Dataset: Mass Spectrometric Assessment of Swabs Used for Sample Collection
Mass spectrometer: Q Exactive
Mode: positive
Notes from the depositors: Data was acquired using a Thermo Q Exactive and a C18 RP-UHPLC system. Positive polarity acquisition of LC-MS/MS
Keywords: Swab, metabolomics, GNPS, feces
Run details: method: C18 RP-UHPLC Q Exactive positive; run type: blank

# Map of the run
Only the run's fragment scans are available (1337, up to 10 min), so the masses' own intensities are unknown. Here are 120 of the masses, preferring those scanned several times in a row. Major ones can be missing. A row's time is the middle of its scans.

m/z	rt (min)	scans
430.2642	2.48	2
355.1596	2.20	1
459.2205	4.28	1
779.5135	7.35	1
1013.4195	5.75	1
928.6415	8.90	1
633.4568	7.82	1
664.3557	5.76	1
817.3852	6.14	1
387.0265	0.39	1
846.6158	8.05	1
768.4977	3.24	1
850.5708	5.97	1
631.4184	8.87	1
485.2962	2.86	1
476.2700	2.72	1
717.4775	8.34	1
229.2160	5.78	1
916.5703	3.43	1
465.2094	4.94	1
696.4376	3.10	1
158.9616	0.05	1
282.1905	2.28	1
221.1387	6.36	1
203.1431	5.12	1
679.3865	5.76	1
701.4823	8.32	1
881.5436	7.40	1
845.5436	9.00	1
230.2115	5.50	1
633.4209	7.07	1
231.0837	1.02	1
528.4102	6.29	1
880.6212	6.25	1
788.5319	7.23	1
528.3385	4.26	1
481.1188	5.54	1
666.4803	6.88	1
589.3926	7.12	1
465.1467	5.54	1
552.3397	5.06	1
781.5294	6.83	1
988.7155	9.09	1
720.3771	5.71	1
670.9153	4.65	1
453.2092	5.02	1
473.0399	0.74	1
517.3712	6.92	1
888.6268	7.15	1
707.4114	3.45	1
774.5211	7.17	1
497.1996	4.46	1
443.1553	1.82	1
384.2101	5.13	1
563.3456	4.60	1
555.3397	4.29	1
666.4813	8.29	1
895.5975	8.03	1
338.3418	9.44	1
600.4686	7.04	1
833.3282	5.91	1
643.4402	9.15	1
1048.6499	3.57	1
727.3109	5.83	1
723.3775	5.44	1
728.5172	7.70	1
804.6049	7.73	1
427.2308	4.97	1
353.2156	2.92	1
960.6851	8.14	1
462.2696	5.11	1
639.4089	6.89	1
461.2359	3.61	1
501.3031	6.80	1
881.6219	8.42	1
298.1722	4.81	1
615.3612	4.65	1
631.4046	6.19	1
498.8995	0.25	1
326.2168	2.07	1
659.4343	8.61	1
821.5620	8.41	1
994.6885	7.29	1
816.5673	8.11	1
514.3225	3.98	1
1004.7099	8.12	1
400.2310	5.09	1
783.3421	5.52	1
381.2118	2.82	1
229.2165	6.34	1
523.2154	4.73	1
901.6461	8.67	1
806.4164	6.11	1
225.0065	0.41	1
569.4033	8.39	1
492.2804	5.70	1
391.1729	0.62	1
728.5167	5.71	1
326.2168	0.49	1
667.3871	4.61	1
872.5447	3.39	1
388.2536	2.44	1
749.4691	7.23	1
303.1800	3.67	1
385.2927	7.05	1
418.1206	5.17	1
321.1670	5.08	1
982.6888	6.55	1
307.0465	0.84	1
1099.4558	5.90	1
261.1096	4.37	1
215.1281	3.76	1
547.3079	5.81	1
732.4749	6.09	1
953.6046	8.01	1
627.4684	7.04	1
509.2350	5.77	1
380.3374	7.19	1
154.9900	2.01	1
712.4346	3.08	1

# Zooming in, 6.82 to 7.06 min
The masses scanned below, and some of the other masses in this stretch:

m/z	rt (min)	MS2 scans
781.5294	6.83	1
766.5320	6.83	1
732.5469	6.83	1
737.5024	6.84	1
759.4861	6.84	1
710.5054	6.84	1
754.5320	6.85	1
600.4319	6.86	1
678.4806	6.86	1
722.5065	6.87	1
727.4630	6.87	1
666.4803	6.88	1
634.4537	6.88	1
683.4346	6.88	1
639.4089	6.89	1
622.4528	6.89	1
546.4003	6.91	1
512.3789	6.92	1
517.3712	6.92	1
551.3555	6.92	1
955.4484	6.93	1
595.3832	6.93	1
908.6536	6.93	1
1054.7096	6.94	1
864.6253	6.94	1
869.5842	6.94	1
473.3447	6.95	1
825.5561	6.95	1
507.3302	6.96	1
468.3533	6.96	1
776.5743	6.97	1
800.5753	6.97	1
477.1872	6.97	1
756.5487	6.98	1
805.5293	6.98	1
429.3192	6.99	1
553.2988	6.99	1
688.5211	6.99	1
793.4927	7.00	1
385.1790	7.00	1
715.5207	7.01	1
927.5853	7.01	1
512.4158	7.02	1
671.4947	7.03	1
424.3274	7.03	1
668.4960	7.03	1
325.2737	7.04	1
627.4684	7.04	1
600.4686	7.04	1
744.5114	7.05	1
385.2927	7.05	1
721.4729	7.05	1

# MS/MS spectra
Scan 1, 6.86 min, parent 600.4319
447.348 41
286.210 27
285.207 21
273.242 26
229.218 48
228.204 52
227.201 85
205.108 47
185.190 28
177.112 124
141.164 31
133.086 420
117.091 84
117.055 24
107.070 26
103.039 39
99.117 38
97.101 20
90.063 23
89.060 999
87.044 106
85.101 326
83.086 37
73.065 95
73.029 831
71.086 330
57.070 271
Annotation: Ion C29H62NO11+, likely [M+NH4]+ of C29H58O11; structure open. This scan alone may not settle the call.
Peaks: m/z 227.201 C14H27O2+; m/z 205.108 C9H17O5+; m/z 117.091 C6H13O2+; m/z 89.060 C4H9O2+; m/z 87.044 C4H7O2+; m/z 85.101 C6H13+; m/z 73.065 C4H9O+; m/z 73.029 C3H5O2+; m/z 71.086 C5H11+; m/z 57.070 C4H9+

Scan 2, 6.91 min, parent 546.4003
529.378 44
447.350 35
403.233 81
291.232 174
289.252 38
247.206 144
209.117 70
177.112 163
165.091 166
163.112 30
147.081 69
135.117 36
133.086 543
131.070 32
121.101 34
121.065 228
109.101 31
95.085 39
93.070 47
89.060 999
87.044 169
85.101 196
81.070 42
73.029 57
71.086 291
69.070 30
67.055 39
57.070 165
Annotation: [M+NH4]+ of C29H52O8; best candidate, uncertain: CCCCCCCCCc1ccc(OCCOCCOCCOCCOCCOCCOCCO)cc1. Likely class: Phenol ethers.
Peaks: m/z 403.233 C20H35O8+; m/z 291.232 C19H31O2+; m/z 247.206 C17H27O+; m/z 209.117 C12H17O3+; m/z 165.091 C10H13O2+; m/z 147.081 C10H11O+; m/z 121.065 C8H9O+; m/z 93.070 C7H9+; m/z 87.044 C4H7O2+; m/z 85.101 C6H13+; m/z 81.070 C6H9+; m/z 73.029 C3H5O2+; m/z 71.086 C5H11+; m/z 57.070 C4H9+
Ranked candidates for C29H52O8 [M+NH4]+: CCCCCCCCCc1ccc(OCCOCCOCCOCCOCCOCCOCCO)cc1: 54%; CCCCCCC(C)(C)c1ccc(OCCOCCOCCOCCOCCOCCOCCO)cc1: 9%; CCC(C)CCC(CC)c1ccc(OCCOCCOCCOCCOCCOCCOCCO)cc1: 4%; none of these: 33%

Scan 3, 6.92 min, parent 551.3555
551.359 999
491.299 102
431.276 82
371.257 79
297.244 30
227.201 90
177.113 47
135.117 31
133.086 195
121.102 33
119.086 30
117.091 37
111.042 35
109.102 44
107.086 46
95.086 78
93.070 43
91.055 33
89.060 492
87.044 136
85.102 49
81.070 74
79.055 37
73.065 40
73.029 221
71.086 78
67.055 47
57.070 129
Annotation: Elutes with scan 2, and together they fit one molecule, C29H52O8, as [M+NH4]+ there and [M+Na]+ here. The ion is then C29H52NaO8+.
Peaks: m/z 551.359 precursor; m/z 491.299 C26H44NaO7+; m/z 431.276 C24H40NaO5+; m/z 371.257 C22H36NaO3+; m/z 297.244 C18H33O3+; m/z 227.201 C14H27O2+; m/z 135.117 C10H15+; m/z 121.102 C9H13+; m/z 119.086 C9H11+; m/z 117.091 C6H13O2+; m/z 111.042 C4H8NaO2+; m/z 109.102 C8H13+; m/z 107.086 C8H11+; m/z 95.086 C7H11+; m/z 93.070 C7H9+; m/z 91.055 C7H7+; m/z 87.044 C4H7O2+; m/z 85.102 C6H13+; m/z 81.070 C6H9+; m/z 79.055 C6H7+; m/z 73.065 C4H9O+; m/z 73.029 C3H5O2+; m/z 71.086 C5H11+; m/z 67.055 C5H7+; m/z 57.070 C4H9+
Ranked candidates for C29H52O8 [M+Na]+: CCCCCCC(C)(C)c1ccc(OCCOCCOCCOCCOCCOCCOCCO)cc1: 32%; CCCCCCCCCc1ccc(OCCOCCOCCOCCOCCOCCOCCO)cc1: 5%; none of these: 63%

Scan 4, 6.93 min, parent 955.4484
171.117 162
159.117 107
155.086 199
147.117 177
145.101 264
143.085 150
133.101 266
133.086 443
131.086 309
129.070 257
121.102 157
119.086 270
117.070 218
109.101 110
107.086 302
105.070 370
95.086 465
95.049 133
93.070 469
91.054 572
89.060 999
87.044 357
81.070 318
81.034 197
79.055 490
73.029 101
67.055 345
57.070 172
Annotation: Small ions: 171.117 C13H15+, 159.117 C12H15+, 155.086 C12H11+, 147.117 C11H15+, 145.101 C11H13+, 143.085 C11H11+, 131.086 C10H11+, 129.070 C10H9+, 121.102 C9H13+, 119.086 C9H11+, 117.070 C9H9+, 109.101 C8H13+, 107.086 C8H11+, 105.070 C8H9+, 95.086 C7H11+, 93.070 C7H9+, 91.054 C7H7+, 89.060 C4H9O2+, 87.044 C4H7O2+, 81.070 C6H9+, 81.034 C5H5O+, 79.055 C6H7+, 73.029 C3H5O2+, 67.055 C5H7+, 57.070 C4H9+. Possible markers: 91.054 (benzyl or tropylium), 89.060 (polyethylene glycol unit).

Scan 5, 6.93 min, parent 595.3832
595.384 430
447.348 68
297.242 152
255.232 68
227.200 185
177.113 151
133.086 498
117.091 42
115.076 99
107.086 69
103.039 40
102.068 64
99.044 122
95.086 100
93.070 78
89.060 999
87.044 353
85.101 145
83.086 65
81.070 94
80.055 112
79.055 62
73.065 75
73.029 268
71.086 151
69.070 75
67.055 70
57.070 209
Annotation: Ion C31H56NaO9+, likely [M+Na]+ of C31H56O9; structure open. This scan alone may not settle the call.
Peaks: m/z 595.384 precursor; m/z 447.348 C28H47O4+; m/z 297.242 C18H33O3+; m/z 255.232 C16H31O2+; m/z 227.200 C14H27O2+; m/z 117.091 C6H13O2+; m/z 115.076 C6H11O2+; m/z 107.086 C8H11+; m/z 99.044 C5H7O2+; m/z 95.086 C7H11+; m/z 93.070 C7H9+; m/z 87.044 C4H7O2+; m/z 85.101 C6H13+; m/z 83.086 C6H11+; m/z 81.070 C6H9+; m/z 79.055 C6H7+; m/z 73.065 C4H9O+; m/z 73.029 C3H5O2+; m/z 71.086 C5H11+; m/z 69.070 C5H9+; m/z 67.055 C5H7+; m/z 57.070 C4H9+
Ranked candidates for C31H56O9 [M+Na]+: CCCCCCC(C)(C)c1ccc(OCCOCCOCCOCCOCCOCCOCCOCCO)cc1: 14%; CCCCCCCCCc1ccc(OCCOCCOCCOCCOCCOCCOCCOCCO)cc1: 5%; none of these: 81%

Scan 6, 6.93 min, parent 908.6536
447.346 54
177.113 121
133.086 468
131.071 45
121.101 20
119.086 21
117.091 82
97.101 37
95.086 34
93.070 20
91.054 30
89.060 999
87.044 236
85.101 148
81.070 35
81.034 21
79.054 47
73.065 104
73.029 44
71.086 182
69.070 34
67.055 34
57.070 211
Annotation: [M+NH4]+ of C44H90O17; a weak lead is CCCCCCCCCCCCOCCOCCOCCOCCOCCOCCOCCOCCOCCOCCOCCOCCOCCOCCOCCOCCO or something close to it.
Peaks: m/z 447.346 C28H47O4+; m/z 131.071 C6H11O3+; m/z 117.091 C6H13O2+; m/z 89.060 C4H9O2+; m/z 87.044 C4H7O2+; m/z 85.101 C6H13+; m/z 79.054 C6H7+; m/z 73.065 C4H9O+; m/z 73.029 C3H5O2+; m/z 71.086 C5H11+; m/z 57.070 C4H9+
Ranked candidates for C44H90O17 [M+NH4]+: CCCCCCCCCCCCOCCOCCOCCOCCOCCOCCOCCOCCOCCOCCOCCOCCOCCOCCOCCOCCO: 25%; none of these: 75%

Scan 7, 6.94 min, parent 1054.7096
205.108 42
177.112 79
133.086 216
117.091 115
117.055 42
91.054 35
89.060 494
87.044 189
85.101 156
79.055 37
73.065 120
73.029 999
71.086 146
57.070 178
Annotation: Small ions: 117.091 C6H13O2+, 89.060 C4H9O2+, 87.044 C4H7O2+, 85.101 C6H13+, 73.065 C4H9O+, 73.029 C3H5O2+, 71.086 C5H11+, 57.070 C4H9+. Possible markers: 89.060 (polyethylene glycol unit).

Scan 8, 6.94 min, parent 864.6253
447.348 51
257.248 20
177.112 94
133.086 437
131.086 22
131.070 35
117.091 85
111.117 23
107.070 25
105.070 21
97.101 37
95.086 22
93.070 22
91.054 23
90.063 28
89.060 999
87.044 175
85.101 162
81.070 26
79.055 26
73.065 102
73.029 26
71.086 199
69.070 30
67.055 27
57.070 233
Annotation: Ion C42H90NO16+, likely [M+NH4]+ of C42H86O16; structure open. Likely class: Organooxygen compounds.
Peaks: m/z 447.348 C28H47O4+; m/z 117.091 C6H13O2+; m/z 89.060 C4H9O2+; m/z 87.044 C4H7O2+; m/z 85.101 C6H13+; m/z 73.065 C4H9O+; m/z 71.086 C5H11+; m/z 57.070 C4H9+

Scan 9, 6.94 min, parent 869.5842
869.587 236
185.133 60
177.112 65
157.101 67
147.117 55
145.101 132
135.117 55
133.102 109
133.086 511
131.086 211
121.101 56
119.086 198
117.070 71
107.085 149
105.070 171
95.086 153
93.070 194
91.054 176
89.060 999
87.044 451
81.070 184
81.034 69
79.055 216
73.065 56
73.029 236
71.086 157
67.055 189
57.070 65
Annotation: Appears at about the same time as scan 8, and the two masses fit one molecule, C42H86O16, as [M+NH4]+ there and [M+Na]+ here. That would make the ion C42H86NaO16+.
Peaks: m/z 869.587 precursor; m/z 185.133 C14H17+; m/z 157.101 C12H13+; m/z 147.117 C11H15+; m/z 145.101 C11H13+; m/z 135.117 C10H15+; m/z 131.086 C10H11+; m/z 121.101 C9H13+; m/z 119.086 C9H11+; m/z 117.070 C9H9+; m/z 107.085 C8H11+; m/z 105.070 C8H9+; m/z 95.086 C7H11+; m/z 93.070 C7H9+; m/z 91.054 C7H7+; m/z 89.060 C4H9O2+; m/z 87.044 C4H7O2+; m/z 81.070 C6H9+; m/z 81.034 C5H5O+; m/z 79.055 C6H7+; m/z 73.065 C4H9O+; m/z 73.029 C3H5O2+; m/z 71.086 C5H11+; m/z 67.055 C5H7+; m/z 57.070 C4H9+

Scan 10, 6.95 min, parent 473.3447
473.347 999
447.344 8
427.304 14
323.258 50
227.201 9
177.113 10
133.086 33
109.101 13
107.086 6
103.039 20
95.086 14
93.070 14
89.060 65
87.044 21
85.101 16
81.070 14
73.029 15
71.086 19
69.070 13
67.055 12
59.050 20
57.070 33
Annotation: Best ion formula, uncertain: C24H50NaO7+. This ion alone may not settle the call.
Peaks: m/z 473.347 precursor; m/z 427.304 C22H44NaO6+; m/z 227.201 C14H27O2+; m/z 109.101 C8H13+; m/z 107.086 C8H11+; m/z 103.039 C4H7O3+; m/z 95.086 C7H11+; m/z 93.070 C7H9+; m/z 87.044 C4H7O2+; m/z 85.101 C6H13+; m/z 81.070 C6H9+; m/z 73.029 C3H5O2+; m/z 71.086 C5H11+; m/z 69.070 C5H9+; m/z 67.055 C5H7+; m/z 59.050 C3H7O+; m/z 57.070 C4H9+

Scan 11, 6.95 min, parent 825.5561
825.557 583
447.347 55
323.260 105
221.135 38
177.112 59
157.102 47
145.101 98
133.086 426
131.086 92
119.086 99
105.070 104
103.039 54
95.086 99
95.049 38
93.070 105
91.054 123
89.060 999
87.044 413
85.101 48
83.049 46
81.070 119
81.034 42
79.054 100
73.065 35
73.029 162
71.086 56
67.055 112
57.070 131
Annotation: Ion C40H82NaO15+, likely [M+Na]+ of C40H82O15; structure open. This ion alone may not settle the call.
Peaks: m/z 825.557 precursor; m/z 447.347 C28H47O4+; m/z 323.260 C20H35O3+; m/z 157.102 C12H13+; m/z 145.101 C11H13+; m/z 131.086 C10H11+; m/z 119.086 C9H11+; m/z 105.070 C8H9+; m/z 103.039 C4H7O3+; m/z 95.086 C7H11+; m/z 93.070 C7H9+; m/z 91.054 C7H7+; m/z 89.060 C4H9O2+; m/z 87.044 C4H7O2+; m/z 85.101 C6H13+; m/z 83.049 C5H7O+; m/z 81.070 C6H9+; m/z 81.034 C5H5O+; m/z 79.054 C6H7+; m/z 73.029 C3H5O2+; m/z 71.086 C5H11+; m/z 67.055 C5H7+; m/z 57.070 C4H9+

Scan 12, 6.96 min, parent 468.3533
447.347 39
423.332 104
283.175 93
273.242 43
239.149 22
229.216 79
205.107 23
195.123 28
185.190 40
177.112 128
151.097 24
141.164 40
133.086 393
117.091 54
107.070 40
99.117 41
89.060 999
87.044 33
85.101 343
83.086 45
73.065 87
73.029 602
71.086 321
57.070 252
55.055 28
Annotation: Ion C23H50NO8+, likely [M+NH4]+ of C23H46O8; structure open.
Peaks: m/z 423.332 C22H47O7+; m/z 283.175 C12H27O7+; m/z 273.242 C16H33O3+; m/z 229.216 C14H29O2+; m/z 185.190 C12H25O+; m/z 141.164 C10H21+; m/z 117.091 C6H13O2+; m/z 107.070 C4H11O3+; m/z 99.117 C7H15+; m/z 89.060 C4H9O2+; m/z 85.101 C6H13+; m/z 83.086 C6H11+; m/z 73.065 C4H9O+; m/z 73.029 C3H5O2+; m/z 71.086 C5H11+; m/z 57.070 C4H9+
Ranked candidates for C23H46O8 [M+NH4]+: CCCCCCCCCCOCCOCCOCCOCCOCCOCCOC=O (in silico): 19%; none of these: 81%

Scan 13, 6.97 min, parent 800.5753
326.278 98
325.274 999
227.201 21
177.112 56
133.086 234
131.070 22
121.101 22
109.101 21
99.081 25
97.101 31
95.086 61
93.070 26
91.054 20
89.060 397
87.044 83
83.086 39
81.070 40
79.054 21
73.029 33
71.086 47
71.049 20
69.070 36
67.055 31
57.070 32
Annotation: Best ion formula, uncertain: C40H82NO14+.
Peaks: m/z 325.274 C20H37O3+; m/z 95.086 C7H11+; m/z 89.060 C4H9O2+; m/z 87.044 C4H7O2+; m/z 81.070 C6H9+; m/z 71.086 C5H11+

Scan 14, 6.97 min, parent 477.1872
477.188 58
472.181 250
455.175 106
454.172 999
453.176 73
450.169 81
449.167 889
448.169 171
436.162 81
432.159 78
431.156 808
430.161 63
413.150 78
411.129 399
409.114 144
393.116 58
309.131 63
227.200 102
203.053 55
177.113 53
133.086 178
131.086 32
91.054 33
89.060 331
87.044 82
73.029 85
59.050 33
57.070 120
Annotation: Small ions: 89.060 C4H9O2+, 87.044 C4H7O2+, 73.029 C3H5O2+, 57.070 C4H9+. Possible markers: 89.060 (polyethylene glycol unit).

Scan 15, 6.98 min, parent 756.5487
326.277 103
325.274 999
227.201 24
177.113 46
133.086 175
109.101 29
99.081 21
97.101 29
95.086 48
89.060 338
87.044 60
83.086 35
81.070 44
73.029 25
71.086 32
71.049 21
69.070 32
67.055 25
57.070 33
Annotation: Small ions: 89.060 C4H9O2+, 87.044 C4H7O2+. Possible markers: 89.060 (polyethylene glycol unit).

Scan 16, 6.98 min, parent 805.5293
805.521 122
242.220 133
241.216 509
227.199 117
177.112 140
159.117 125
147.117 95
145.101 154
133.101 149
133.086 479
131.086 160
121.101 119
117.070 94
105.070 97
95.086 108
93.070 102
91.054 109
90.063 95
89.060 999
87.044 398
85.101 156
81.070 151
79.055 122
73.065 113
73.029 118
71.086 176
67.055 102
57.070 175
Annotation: Small ions: 159.117 C12H15+, 147.117 C11H15+, 145.101 C11H13+, 131.086 C10H11+, 121.101 C9H13+, 117.070 C9H9+, 105.070 C8H9+, 95.086 C7H11+, 93.070 C7H9+, 91.054 C7H7+, 89.060 C4H9O2+, 87.044 C4H7O2+, 85.101 C6H13+, 81.070 C6H9+, 79.055 C6H7+, 73.065 C4H9O+, 73.029 C3H5O2+, 71.086 C5H11+, 67.055 C5H7+, 57.070 C4H9+. Possible markers: 89.060 (polyethylene glycol unit). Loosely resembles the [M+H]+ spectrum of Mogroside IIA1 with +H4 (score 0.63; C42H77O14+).

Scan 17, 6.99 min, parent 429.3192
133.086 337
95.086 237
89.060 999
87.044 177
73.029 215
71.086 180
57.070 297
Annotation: Small ions: 95.086 C7H11+, 89.060 C4H9O2+, 87.044 C4H7O2+, 73.029 C3H5O2+, 71.086 C5H11+, 57.070 C4H9+. Possible markers: 89.060 (polyethylene glycol unit). Tentative formulas, best first: C24H45O6+, score 0.47.

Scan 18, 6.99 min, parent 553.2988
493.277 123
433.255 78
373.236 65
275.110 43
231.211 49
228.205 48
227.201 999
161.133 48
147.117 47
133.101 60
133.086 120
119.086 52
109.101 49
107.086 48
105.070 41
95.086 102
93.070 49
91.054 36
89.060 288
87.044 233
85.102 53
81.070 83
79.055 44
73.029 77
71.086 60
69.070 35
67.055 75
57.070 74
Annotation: Precursor loses C2H4O2 to 493.277. Small ions: 119.086 C9H11+, 95.086 C7H11+, 89.060 C4H9O2+, 87.044 C4H7O2+, 85.102 C6H13+, 81.070 C6H9+, 73.029 C3H5O2+, 71.086 C5H11+, 67.055 C5H7+, 57.070 C4H9+. Possible markers: 89.060 (polyethylene glycol unit). Tentative formulas, best first: C27H46NaO10+, score 0.28.

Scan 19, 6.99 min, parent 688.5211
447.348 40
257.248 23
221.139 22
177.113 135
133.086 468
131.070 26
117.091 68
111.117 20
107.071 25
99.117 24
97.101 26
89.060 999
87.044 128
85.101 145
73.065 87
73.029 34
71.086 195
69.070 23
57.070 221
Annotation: [M+NH4]+ of C34H70O12; a weak lead is CCCCCCCCCCCCOCCOCCOCCOCCOCCOCCOCCOCCOCCOCCOCCO or something close to it.
Peaks: m/z 117.091 C6H13O2+; m/z 89.060 C4H9O2+; m/z 87.044 C4H7O2+; m/z 85.101 C6H13+; m/z 73.065 C4H9O+; m/z 71.086 C5H11+; m/z 57.070 C4H9+

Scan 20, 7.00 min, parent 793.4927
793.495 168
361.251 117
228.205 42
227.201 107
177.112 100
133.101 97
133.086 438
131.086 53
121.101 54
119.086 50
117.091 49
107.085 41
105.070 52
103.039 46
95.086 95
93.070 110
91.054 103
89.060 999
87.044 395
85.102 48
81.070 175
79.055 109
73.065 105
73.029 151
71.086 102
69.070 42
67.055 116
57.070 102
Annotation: Ion C38H74NaO15+, likely [M+Na]+ of C38H74O15; structure open. This ion alone may not settle the call.
Peaks: m/z 793.495 precursor; m/z 227.201 C14H27O2+; m/z 131.086 C10H11+; m/z 121.101 C9H13+; m/z 119.086 C9H11+; m/z 117.091 C6H13O2+; m/z 107.085 C8H11+; m/z 105.070 C8H9+; m/z 103.039 C4H7O3+; m/z 95.086 C7H11+; m/z 93.070 C7H9+; m/z 91.054 C7H7+; m/z 89.060 C4H9O2+; m/z 87.044 C4H7O2+; m/z 85.102 C6H13+; m/z 81.070 C6H9+; m/z 79.055 C6H7+; m/z 73.065 C4H9O+; m/z 73.029 C3H5O2+; m/z 71.086 C5H11+; m/z 69.070 C5H9+; m/z 67.055 C5H7+; m/z 57.070 C4H9+

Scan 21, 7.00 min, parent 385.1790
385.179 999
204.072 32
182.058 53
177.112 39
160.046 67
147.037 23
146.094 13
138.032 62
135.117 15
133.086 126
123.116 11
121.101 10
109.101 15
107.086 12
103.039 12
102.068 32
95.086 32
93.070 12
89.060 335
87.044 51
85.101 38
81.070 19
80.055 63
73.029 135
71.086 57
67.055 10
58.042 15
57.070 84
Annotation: Small ions: 95.086 C7H11+, 89.060 C4H9O2+, 87.044 C4H7O2+, 85.101 C6H13+, 81.070 C6H9+, 73.029 C3H5O2+, 71.086 C5H11+, 57.070 C4H9+. Possible markers: 89.060 (polyethylene glycol unit). Tentative formulas, best first: C18H29N2O5S+, score 0.09.

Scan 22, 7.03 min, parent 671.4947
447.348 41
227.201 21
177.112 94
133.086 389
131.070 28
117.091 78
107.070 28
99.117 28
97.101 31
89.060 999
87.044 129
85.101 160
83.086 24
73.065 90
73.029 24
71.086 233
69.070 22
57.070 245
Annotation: Comes out with scan 19, and together they fit one molecule, C34H70O12, as [M+NH4]+ there and [M+H]+ here. [M+H]+ of C34H70O12; a weak lead is CCCCCCCCCCCCOCCOCCOCCOCCOCCOCCOCCOCCOCCOCCOCCO or something close to it.
Peaks: m/z 117.091 C6H13O2+; m/z 89.060 C4H9O2+; m/z 87.044 C4H7O2+; m/z 85.101 C6H13+; m/z 73.065 C4H9O+; m/z 71.086 C5H11+; m/z 57.070 C4H9+

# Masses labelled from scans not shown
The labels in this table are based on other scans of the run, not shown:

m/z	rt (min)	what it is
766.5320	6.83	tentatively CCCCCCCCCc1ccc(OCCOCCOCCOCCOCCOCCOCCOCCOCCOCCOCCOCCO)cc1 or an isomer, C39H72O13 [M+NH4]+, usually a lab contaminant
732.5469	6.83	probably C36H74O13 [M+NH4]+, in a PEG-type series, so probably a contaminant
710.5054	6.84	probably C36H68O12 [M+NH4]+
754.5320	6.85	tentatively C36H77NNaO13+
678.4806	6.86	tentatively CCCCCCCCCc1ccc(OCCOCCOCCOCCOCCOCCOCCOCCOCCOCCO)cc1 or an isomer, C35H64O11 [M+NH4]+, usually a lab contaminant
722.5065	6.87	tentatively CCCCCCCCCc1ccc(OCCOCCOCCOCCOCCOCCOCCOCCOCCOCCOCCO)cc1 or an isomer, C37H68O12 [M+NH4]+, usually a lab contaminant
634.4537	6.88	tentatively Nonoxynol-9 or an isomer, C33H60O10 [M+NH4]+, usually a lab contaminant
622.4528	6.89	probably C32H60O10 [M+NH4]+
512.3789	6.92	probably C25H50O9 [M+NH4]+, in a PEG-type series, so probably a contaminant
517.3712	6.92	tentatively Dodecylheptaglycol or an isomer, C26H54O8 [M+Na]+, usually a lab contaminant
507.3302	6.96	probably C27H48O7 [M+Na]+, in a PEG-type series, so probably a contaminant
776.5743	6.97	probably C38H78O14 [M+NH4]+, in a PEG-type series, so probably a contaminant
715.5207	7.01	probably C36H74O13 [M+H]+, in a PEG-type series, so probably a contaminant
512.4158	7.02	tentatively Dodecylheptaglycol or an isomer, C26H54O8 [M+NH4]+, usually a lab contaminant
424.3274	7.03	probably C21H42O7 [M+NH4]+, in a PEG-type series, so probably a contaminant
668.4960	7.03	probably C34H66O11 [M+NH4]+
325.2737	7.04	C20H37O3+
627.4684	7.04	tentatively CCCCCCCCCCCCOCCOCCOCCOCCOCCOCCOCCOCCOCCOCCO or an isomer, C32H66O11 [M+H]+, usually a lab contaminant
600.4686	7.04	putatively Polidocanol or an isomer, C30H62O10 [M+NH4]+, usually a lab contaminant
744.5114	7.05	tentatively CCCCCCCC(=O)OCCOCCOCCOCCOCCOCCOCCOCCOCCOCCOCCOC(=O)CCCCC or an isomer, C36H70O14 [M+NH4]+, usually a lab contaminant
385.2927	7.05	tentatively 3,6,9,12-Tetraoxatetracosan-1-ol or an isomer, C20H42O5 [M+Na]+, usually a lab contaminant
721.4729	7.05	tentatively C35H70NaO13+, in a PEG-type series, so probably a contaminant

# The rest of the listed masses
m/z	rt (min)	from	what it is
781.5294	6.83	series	likely an ethoxylated polymer, in a series 44.026 Da apart in neutral mass
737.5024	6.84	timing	probably [M+Na]+ of the molecule that gives 732.5469 (C36H74O13), in a PEG-type series, so probably a contaminant
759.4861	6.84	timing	probably [M+2Na-H]+ of the molecule that gives 732.5469 (C36H74O13), in a PEG-type series, so probably a contaminant
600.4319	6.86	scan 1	probably C29H58O11 [M+NH4]+, in a PEG-type series, so probably a contaminant
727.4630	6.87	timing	probably [M+Na]+ of the molecule that gives 722.5065 (C37H68O12), usually a lab contaminant
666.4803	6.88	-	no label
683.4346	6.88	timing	probably [M+Na]+ of the molecule that gives 678.4806 (C35H64O11), usually a lab contaminant
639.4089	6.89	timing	probably [M+Na]+ of the molecule that gives 634.4537 (tentatively Nonoxynol-9 or an isomer), usually a lab contaminant
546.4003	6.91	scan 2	tentatively CCCCCCCCCc1ccc(OCCOCCOCCOCCOCCOCCOCCO)cc1, C29H52O8 [M+NH4]+, usually a lab contaminant
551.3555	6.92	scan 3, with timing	probably [M+Na]+ of the molecule that gives 546.4003 (tentatively CCCCCCCCCc1ccc(OCCOCCOCCOCCOCCOCCOCCO)cc1), usually a lab contaminant
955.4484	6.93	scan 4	no label
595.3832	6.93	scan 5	probably C31H56O9 [M+Na]+, in a PEG-type series, so probably a contaminant
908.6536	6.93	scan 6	tentatively CCCCCCCCCCCCOCCOCCOCCOCCOCCOCCOCCOCCOCCOCCOCCOCCOCCOCCOCCOCCO or an isomer, C44H90O17 [M+NH4]+, usually a lab contaminant
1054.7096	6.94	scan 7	no label
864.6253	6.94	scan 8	probably C42H86O16 [M+NH4]+, in a PEG-type series, so probably a contaminant
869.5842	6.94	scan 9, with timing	probably [M+Na]+ of the molecule that gives 864.6253 (C42H86O16), in a PEG-type series, so probably a contaminant
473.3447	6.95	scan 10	tentatively C24H50NaO7+
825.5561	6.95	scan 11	probably C40H82O15 [M+Na]+, in a PEG-type series, so probably a contaminant
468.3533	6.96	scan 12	probably C23H46O8 [M+NH4]+, in a PEG-type series, so probably a contaminant
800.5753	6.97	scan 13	tentatively C40H82NO14+
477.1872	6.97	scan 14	no label
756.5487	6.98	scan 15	no label
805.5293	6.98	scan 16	no label
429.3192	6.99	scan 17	no label
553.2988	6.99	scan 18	no label
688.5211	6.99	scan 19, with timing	probably [M+NH4]+ of the molecule that gives 671.4947 (C34H70O12), usually a lab contaminant
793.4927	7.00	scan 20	probably C38H74O15 [M+Na]+
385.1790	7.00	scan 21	no label
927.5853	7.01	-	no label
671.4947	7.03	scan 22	tentatively CCCCCCCCCCCCOCCOCCOCCOCCOCCOCCOCCOCCOCCOCCOCCO or an isomer, C34H70O12 [M+H]+, usually a lab contaminant

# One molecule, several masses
- At 6.83 min, 3 masses probably come from one molecule, C36H74O13, in a PEG-type series, so probably a contaminant: 732.5469 [M+NH4]+, 737.5024 [M+Na]+ and 759.4861 [M+2Na-H]+.
- At 6.86 min, 2 masses probably come from one molecule, tentatively CCCCCCCCCc1ccc(OCCOCCOCCOCCOCCOCCOCCOCCOCCOCCO)cc1 or an isomer (C35H64O11), usually a lab contaminant: 678.4806 [M+NH4]+ and 683.4346 [M+Na]+.
- At 6.87 min, 2 masses probably come from one molecule, tentatively CCCCCCCCCc1ccc(OCCOCCOCCOCCOCCOCCOCCOCCOCCOCCOCCO)cc1 or an isomer (C37H68O12), usually a lab contaminant: 722.5065 [M+NH4]+ and 727.4630 [M+Na]+.
- At 6.88 min, 2 masses probably come from one molecule, tentatively Nonoxynol-9 or an isomer (C33H60O10), usually a lab contaminant: 634.4537 [M+NH4]+ and 639.4089 [M+Na]+.
- At 6.91 min, 2 masses probably come from one molecule, tentatively CCCCCCCCCc1ccc(OCCOCCOCCOCCOCCOCCOCCO)cc1 (C29H52O8), usually a lab contaminant: 546.4003 [M+NH4]+ and 551.3555 [M+Na]+.
- At 6.94 min, 2 masses probably come from one molecule, C42H86O16, in a PEG-type series, so probably a contaminant: 864.6253 [M+NH4]+ and 869.5842 [M+Na]+.
- At 7.03 min, 2 masses probably come from one molecule, tentatively CCCCCCCCCCCCOCCOCCOCCOCCOCCOCCOCCOCCOCCOCCOCCO or an isomer (C34H70O12), usually a lab contaminant: 671.4947 [M+H]+ and 688.5211 [M+NH4]+.